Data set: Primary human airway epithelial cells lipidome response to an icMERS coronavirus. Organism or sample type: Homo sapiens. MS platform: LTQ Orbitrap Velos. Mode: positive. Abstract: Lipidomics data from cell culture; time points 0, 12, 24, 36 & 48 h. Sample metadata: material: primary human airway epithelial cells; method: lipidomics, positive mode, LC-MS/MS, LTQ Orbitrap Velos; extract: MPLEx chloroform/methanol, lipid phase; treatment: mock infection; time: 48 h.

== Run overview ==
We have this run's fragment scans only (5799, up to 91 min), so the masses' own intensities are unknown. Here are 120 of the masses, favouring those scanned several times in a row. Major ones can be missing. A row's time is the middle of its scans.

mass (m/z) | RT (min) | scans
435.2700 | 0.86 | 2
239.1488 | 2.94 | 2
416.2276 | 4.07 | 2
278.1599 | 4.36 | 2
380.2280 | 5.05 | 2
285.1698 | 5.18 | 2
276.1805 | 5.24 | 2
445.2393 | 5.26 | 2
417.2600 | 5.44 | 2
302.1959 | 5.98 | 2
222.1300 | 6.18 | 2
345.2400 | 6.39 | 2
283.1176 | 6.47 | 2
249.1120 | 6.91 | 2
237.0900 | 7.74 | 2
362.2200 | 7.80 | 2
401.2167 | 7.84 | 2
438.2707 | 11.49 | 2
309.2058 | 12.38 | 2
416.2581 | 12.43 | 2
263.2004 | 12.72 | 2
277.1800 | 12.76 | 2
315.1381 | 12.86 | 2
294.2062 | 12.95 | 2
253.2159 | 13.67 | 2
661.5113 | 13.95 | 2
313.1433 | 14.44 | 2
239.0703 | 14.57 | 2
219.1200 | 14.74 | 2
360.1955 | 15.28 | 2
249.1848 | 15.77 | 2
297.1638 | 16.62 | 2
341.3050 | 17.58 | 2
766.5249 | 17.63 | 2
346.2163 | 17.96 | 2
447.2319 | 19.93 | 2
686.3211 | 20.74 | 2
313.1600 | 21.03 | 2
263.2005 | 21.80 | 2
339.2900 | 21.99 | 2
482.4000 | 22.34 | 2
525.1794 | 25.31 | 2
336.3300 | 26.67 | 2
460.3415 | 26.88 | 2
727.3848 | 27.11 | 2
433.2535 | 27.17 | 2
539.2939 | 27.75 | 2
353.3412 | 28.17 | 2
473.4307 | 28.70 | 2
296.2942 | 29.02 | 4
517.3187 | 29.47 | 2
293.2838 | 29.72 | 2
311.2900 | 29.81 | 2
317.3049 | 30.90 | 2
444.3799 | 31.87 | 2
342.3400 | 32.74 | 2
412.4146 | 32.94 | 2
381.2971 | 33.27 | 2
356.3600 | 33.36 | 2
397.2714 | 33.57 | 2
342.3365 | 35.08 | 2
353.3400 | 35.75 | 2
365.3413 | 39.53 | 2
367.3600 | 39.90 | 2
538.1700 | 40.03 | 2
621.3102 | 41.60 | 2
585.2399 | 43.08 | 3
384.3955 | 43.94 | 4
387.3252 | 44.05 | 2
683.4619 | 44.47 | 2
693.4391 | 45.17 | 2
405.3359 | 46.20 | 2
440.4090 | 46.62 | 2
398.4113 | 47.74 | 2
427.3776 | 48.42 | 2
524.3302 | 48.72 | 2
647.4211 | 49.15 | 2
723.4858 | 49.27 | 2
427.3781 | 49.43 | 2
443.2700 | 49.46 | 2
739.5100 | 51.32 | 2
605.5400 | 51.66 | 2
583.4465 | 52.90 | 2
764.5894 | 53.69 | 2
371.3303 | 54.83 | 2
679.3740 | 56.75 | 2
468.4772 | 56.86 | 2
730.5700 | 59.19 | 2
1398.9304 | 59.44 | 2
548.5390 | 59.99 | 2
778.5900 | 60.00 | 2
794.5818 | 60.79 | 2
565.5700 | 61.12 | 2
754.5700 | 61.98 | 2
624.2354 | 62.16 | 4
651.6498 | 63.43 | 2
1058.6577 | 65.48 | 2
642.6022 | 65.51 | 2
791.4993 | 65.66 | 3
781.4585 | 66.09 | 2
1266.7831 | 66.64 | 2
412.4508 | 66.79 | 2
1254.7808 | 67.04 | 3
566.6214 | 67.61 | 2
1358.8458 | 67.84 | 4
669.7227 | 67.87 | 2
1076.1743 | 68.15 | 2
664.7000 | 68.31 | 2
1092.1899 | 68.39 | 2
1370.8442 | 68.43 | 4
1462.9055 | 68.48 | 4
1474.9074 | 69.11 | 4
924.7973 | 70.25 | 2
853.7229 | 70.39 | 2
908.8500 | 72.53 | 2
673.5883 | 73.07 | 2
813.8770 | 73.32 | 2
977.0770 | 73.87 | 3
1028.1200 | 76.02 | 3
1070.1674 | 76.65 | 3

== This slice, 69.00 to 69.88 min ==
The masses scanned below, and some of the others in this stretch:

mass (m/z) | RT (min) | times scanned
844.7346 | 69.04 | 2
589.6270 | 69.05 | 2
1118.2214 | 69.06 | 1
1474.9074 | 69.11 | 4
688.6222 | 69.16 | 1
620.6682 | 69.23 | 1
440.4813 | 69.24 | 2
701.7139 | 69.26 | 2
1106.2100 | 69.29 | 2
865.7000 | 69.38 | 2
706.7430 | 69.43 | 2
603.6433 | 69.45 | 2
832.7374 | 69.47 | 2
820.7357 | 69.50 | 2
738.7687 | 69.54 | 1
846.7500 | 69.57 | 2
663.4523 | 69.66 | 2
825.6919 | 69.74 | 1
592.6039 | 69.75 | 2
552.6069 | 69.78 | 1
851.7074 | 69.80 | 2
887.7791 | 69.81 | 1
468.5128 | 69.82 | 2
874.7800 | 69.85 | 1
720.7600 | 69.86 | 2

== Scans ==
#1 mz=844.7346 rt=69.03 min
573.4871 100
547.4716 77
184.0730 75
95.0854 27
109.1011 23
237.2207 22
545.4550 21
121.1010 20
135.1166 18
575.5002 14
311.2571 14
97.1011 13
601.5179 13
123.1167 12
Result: [M+NH4]+ of TG 50:4, C53H94O6 (rule-based lipid annotation).
Peak formulas, by exact mass: 601.5179: C39H69O4+; 575.5002: C37H67O4+; 573.4871: C37H65O4+; 547.4716: C35H63O4+; 545.4550: C35H61O4+; 311.2571: C19H35O3+; 237.2207: C16H29O+; 135.1166: C10H15+; 123.1167: C9H15+; 121.1010: C9H13+; 109.1011: C8H13+; 97.1011: C7H13+; 95.0854: C7H11+

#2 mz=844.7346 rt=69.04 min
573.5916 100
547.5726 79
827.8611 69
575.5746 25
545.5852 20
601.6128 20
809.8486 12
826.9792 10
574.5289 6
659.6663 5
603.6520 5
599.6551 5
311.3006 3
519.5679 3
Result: Tentative composition C53H98NO6+.

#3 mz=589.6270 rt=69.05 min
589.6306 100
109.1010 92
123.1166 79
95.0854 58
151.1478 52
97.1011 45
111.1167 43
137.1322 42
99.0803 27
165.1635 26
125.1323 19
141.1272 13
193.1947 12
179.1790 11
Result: Tentative composition C41H81O+.
Peak formulas, by exact mass: 589.6306: C41H81O+ precursor; 193.1947: C14H25+; 179.1790: C13H23+; 165.1635: C12H21+; 151.1478: C11H19+; 141.1272: C9H17O+; 137.1322: C10H17+; 125.1323: C9H17+; 123.1166: C9H15+; 111.1167: C8H15+; 109.1010: C8H13+; 99.0803: C6H11O+; 97.1011: C7H13+; 95.0854: C7H11+

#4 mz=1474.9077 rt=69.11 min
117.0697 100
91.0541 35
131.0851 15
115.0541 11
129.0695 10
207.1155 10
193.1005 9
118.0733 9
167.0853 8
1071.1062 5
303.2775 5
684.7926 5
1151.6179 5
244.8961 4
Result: Low-mass fragments fit 131.0851 C10H11+, 129.0695 C10H9+, 117.0697 C9H9+, 115.0541 C9H7+, 91.0541 C7H7+. Commonly read as 91.0541 (benzyl or tropylium), though other structures fit.

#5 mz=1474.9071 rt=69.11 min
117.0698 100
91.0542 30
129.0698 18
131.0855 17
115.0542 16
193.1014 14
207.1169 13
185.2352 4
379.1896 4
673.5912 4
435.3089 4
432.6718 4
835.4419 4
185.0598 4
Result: Low-mass fragments fit 131.0855 C10H11+, 129.0698 C10H9+, 117.0698 C9H9+, 115.0542 C9H7+, 91.0542 C7H7+. Commonly read as 91.0542 (benzyl or tropylium), though other structures fit.

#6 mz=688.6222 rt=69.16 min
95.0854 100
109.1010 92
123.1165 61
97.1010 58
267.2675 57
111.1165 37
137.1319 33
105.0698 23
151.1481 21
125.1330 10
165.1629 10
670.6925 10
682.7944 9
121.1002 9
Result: Tentative composition C44H82NO4+.
Peak formulas, by exact mass: 267.2675: C18H35O+; 165.1629: C12H21+; 151.1481: C11H19+; 137.1319: C10H17+; 125.1330: C9H17+; 123.1165: C9H15+; 121.1002: C9H13+; 111.1165: C8H15+; 109.1010: C8H13+; 105.0698: C8H9+; 97.1010: C7H13+; 95.0854: C7H11+

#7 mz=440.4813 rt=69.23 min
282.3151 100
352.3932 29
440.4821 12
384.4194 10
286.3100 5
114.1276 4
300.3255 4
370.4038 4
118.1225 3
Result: Ion formula C29H62NO+; adduct and structure open.
Peak formulas, by exact mass: 440.4821: C29H62NO+ precursor; 384.4194: C25H54NO+; 352.3932: C24H50N+; 286.3100: C18H40NO+; 282.3151: C19H40N+; 114.1276: C7H16N+

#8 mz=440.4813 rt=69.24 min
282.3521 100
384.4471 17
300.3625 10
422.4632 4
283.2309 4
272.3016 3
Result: Ion formula C29H62NO+; adduct and structure open. This scan alone may not settle the call. Some main peaks are unassigned, so the spectrum may be mixed.

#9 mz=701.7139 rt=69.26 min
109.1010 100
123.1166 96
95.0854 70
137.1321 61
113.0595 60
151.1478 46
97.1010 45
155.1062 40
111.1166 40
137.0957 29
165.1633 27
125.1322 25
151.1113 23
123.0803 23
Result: Ranked ion formulas (unconfirmed): C48H93O2+, score 0.57. Assuming C48H93O2+: fragment formulas: 165.1633 C12H21+, 155.1062 C9H15O2+, 151.1478 C11H19+, 151.1113 C10H15O+, 137.1321 C10H17+, 137.0957 C9H13O+, 125.1322 C9H17+, 123.1166 C9H15+, 123.0803 C8H11O+, 113.0595 C6H9O2+, 111.1166 C8H15+, 109.1010 C8H13+, 97.1010 C7H13+, 95.0854 C7H11+.

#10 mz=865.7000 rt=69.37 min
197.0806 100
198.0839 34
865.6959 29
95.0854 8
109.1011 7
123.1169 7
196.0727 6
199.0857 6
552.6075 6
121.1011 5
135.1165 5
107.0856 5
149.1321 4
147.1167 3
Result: Low-mass fragments fit 123.1169 C9H15+, 121.1011 C9H13+, 109.1011 C8H13+, 95.0854 C7H11+.

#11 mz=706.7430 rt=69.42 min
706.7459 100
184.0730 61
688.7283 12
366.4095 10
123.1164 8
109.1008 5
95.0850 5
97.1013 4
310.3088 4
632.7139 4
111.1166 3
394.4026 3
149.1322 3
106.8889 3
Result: Low-mass fragments fit 149.1322 C11H17+, 123.1164 C9H15+, 111.1166 C8H15+, 109.1008 C8H13+, 97.1013 C7H13+, 95.0850 C7H11+.

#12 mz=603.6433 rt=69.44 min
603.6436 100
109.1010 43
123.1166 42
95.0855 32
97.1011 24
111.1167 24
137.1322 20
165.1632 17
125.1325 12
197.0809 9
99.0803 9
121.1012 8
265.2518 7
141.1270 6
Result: Tentative composition C42H83O+.
Peak formulas, by exact mass: 603.6436: C42H83O+ precursor; 265.2518: C18H33O+; 165.1632: C12H21+; 141.1270: C9H17O+; 137.1322: C10H17+; 125.1325: C9H17+; 123.1166: C9H15+; 121.1012: C9H13+; 111.1167: C8H15+; 109.1010: C8H13+; 99.0803: C6H11O+; 97.1011: C7H13+; 95.0855: C7H11+

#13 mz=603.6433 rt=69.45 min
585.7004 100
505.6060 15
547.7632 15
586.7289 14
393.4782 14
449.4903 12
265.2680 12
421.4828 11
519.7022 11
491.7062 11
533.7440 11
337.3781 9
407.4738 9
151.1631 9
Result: Tentative composition C42H83O+. This scan alone may not settle the call.

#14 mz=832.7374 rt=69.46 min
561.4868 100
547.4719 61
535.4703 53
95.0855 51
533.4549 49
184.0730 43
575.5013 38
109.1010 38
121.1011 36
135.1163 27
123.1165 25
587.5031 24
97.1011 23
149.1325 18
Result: triacylglycerol; TG 49:3; C52H94O6; [M+NH4]+.
Peak formulas, by exact mass: 587.5031: C38H67O4+; 575.5013: C37H67O4+; 561.4868: C36H65O4+; 547.4719: C35H63O4+; 535.4703: C34H63O4+; 533.4549: C34H61O4+; 149.1325: C11H17+; 135.1163: C10H15+; 123.1165: C9H15+; 121.1011: C9H13+; 109.1010: C8H13+; 97.1011: C7H13+; 95.0855: C7H11+

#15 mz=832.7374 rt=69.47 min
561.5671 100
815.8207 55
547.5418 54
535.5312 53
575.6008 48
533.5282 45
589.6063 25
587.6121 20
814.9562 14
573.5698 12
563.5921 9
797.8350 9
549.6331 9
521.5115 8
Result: Tentative composition C52H98NO6+. Class: Glycerolipids.
Peak formulas, by exact mass: 587.6121: C41H79O+; 549.6331: C39H81+; 547.5418: C37H71O2+; 533.5282: C36H69O2+

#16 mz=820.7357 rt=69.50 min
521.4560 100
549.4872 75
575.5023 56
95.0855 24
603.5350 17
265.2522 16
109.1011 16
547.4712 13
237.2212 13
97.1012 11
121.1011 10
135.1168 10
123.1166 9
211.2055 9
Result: Lipid: TG 48:2 (C51H94O6, [M+NH4]+).
Peak formulas, by exact mass: 603.5350: C39H71O4+; 575.5023: C37H67O4+; 549.4872: C35H65O4+; 547.4712: C35H63O4+; 521.4560: C33H61O4+; 265.2522: C18H33O+; 237.2212: C16H29O+; 211.2055: C14H27O+; 135.1168: C10H15+; 123.1166: C9H15+; 121.1011: C9H13+; 109.1011: C8H13+; 97.1012: C7H13+; 95.0855: C7H11+

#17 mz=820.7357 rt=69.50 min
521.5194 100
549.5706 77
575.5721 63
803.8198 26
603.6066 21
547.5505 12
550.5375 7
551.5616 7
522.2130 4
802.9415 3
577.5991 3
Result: Ion formula C51H98NO6+; adduct and structure open. This scan alone may not settle the call.

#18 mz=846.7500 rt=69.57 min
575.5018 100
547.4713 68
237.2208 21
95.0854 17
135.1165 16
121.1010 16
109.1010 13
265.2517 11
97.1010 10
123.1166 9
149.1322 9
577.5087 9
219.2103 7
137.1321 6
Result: Lipid: TG 50:3 (C53H96O6, [M+NH4]+).
Peak formulas, by exact mass: 575.5018: C37H67O4+; 547.4713: C35H63O4+; 265.2517: C18H33O+; 237.2208: C16H29O+; 219.2103: C16H27+; 149.1322: C11H17+; 137.1321: C10H17+; 135.1165: C10H15+; 123.1166: C9H15+; 121.1010: C9H13+; 109.1010: C8H13+; 97.1010: C7H13+; 95.0854: C7H11+

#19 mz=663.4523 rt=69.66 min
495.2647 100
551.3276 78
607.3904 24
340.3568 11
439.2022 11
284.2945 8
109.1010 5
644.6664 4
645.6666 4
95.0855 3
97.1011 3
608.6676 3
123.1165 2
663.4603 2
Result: Likely Tris(2,4-di-tert-butylphenyl)phosphate, CC(C)(C)c1ccc(OP(=O)(Oc2ccc(C(C)(C)C)cc2C(C)(C)C)Oc2ccc(C(C)(C)C)cc2C(C)(C)C)c(C(C)(C)C)c1 (C42H63O4P, [M+H]+). Class: Organic phosphoric acids and derivatives.
Structure candidates for C42H63O4P [M+H]+, most likely first: Tris(2,4-di-tert-butylphenyl)phosphate, CC(C)(C)c1ccc(OP(=O)(Oc2ccc(C(C)(C)C)cc2C(C)(C)C)Oc2ccc(C(C)(C)C)cc2C(C)(C)C)c(C(C)(C)C)c1 (78%); tris(3,5-ditert-butylphenyl) phosphate, CC(C)(C)c1cc(OP(=O)(Oc2cc(C(C)(C)C)cc(C(C)(C)C)c2)Oc2cc(C(C)(C)C)cc(C(C)(C)C)c2)cc(C(C)(C)C)c1 (4%); not listed (18%)
Peak formulas, by exact mass: 663.4603: C42H64O4P+ precursor; 607.3904: C38H56O4P+; 551.3276: C34H48O4P+; 495.2647: C30H40O4P+; 439.2022: C26H32O4P+; 109.1010: C8H13+

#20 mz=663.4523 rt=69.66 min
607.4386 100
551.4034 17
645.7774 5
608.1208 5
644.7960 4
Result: Ion formula C42H64O4P+; adduct and structure open. This scan alone may not settle the call. Some main peaks are unassigned, so the spectrum may be mixed.

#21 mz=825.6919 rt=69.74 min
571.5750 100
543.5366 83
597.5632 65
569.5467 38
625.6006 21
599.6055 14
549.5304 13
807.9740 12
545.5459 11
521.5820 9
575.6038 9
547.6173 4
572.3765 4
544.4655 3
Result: Likely formula C51H94O6 ([M+Na]+, ion C51H94NaO6+). Class: Glycerolipids. This scan alone may not settle the call.
Peak formulas, by exact mass: 571.5750: C38H76NaO+; 569.5467: C36H73O4+; 547.6173: C39H79+; 543.5366: C34H71O4+

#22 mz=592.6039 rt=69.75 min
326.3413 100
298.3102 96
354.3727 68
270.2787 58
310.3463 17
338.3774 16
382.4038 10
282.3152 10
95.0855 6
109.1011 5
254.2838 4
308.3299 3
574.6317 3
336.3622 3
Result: Tentative composition C39H78NO2+.
Peak formulas, by exact mass: 382.4038: C25H52NO+; 354.3727: C23H48NO+; 338.3774: C23H48N+; 326.3413: C21H44NO+; 310.3463: C21H44N+; 298.3102: C19H40NO+; 282.3152: C19H40N+; 270.2787: C17H36NO+; 109.1011: C8H13+; 95.0855: C7H11+

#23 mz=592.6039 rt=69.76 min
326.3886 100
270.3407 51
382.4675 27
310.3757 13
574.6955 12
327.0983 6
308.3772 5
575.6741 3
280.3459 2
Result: Tentative composition C39H78NO2+. This scan alone may not settle the call.

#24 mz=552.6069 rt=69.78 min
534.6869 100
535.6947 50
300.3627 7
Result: Tentative composition C37H78NO+.

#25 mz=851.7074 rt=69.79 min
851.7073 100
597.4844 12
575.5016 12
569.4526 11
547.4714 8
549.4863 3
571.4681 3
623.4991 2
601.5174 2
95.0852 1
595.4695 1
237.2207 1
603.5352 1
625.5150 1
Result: Likely formula C53H96O6 ([M+Na]+, ion C53H96NaO6+). Class: Glycerolipids.
Peak formulas, by exact mass: 851.7073: C53H96NaO6+ precursor; 623.4991: C39H68NaO4+; 603.5352: C39H71O4+; 595.4695: C37H64NaO4+; 571.4681: C35H64NaO4+; 237.2207: C16H29O+; 95.0852: C7H11+

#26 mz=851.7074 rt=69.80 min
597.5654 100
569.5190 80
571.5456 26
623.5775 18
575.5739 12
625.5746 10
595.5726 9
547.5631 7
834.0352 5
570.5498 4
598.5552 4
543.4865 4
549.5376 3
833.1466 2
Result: Ion formula C53H96NaO6+; adduct and structure open. This scan alone may not settle the call.

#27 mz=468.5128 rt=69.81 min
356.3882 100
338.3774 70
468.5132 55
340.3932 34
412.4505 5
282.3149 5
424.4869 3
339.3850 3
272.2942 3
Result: Likely formula C31H66NO ([M]+, ion C31H66NO+).
Peak formulas, by exact mass: 468.5132: C31H66NO+ precursor; 412.4505: C27H58NO+; 356.3882: C23H50NO+; 340.3932: C23H50N+; 338.3774: C23H48N+; 282.3149: C19H40N+

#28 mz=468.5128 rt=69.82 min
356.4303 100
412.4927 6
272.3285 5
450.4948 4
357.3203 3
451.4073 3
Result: Ion formula C31H66NO+; adduct and structure open. This scan alone may not settle the call. Some main peaks are unassigned, so the spectrum may be mixed.

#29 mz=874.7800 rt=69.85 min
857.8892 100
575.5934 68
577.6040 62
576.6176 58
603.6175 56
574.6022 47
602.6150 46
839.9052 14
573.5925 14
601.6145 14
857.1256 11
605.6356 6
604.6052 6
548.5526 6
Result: Tentative composition C55H104NO6+. This scan alone may not settle the call.

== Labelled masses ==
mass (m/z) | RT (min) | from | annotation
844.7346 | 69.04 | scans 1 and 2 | TG 50:4, C53H94O6 [M+NH4]+
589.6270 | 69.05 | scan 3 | tentatively C41H81O+
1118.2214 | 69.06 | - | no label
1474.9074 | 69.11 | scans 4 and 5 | no label
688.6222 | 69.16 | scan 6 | tentatively C44H82NO4+
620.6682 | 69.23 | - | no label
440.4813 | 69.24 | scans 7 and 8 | C29H62NO+
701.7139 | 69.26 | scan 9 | no label
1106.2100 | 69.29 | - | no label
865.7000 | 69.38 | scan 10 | no label
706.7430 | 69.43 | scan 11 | no label
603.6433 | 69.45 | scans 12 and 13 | tentatively C42H83O+
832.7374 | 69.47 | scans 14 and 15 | TG 49:3, C52H94O6 [M+NH4]+
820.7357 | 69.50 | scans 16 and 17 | TG 48:2, C51H94O6 [M+NH4]+
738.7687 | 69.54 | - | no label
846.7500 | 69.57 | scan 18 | TG 50:3, C53H96O6 [M+NH4]+
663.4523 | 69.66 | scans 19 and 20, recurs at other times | likely Tris(2,4-di-tert-butylphenyl)phosphate, C42H63O4P [M+H]+, usually a lab contaminant (perhaps background, or a peak's tail)
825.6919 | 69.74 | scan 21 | probably C51H94O6 [M+Na]+
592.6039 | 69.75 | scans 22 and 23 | tentatively C39H78NO2+
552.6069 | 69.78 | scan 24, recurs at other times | tentatively C37H78NO+ (perhaps background, or a peak's tail)
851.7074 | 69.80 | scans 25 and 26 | probably C53H96O6 [M+Na]+
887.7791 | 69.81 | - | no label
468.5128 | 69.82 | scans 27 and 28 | probably C31H66NO [M]+
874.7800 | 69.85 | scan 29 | tentatively C55H104NO6+
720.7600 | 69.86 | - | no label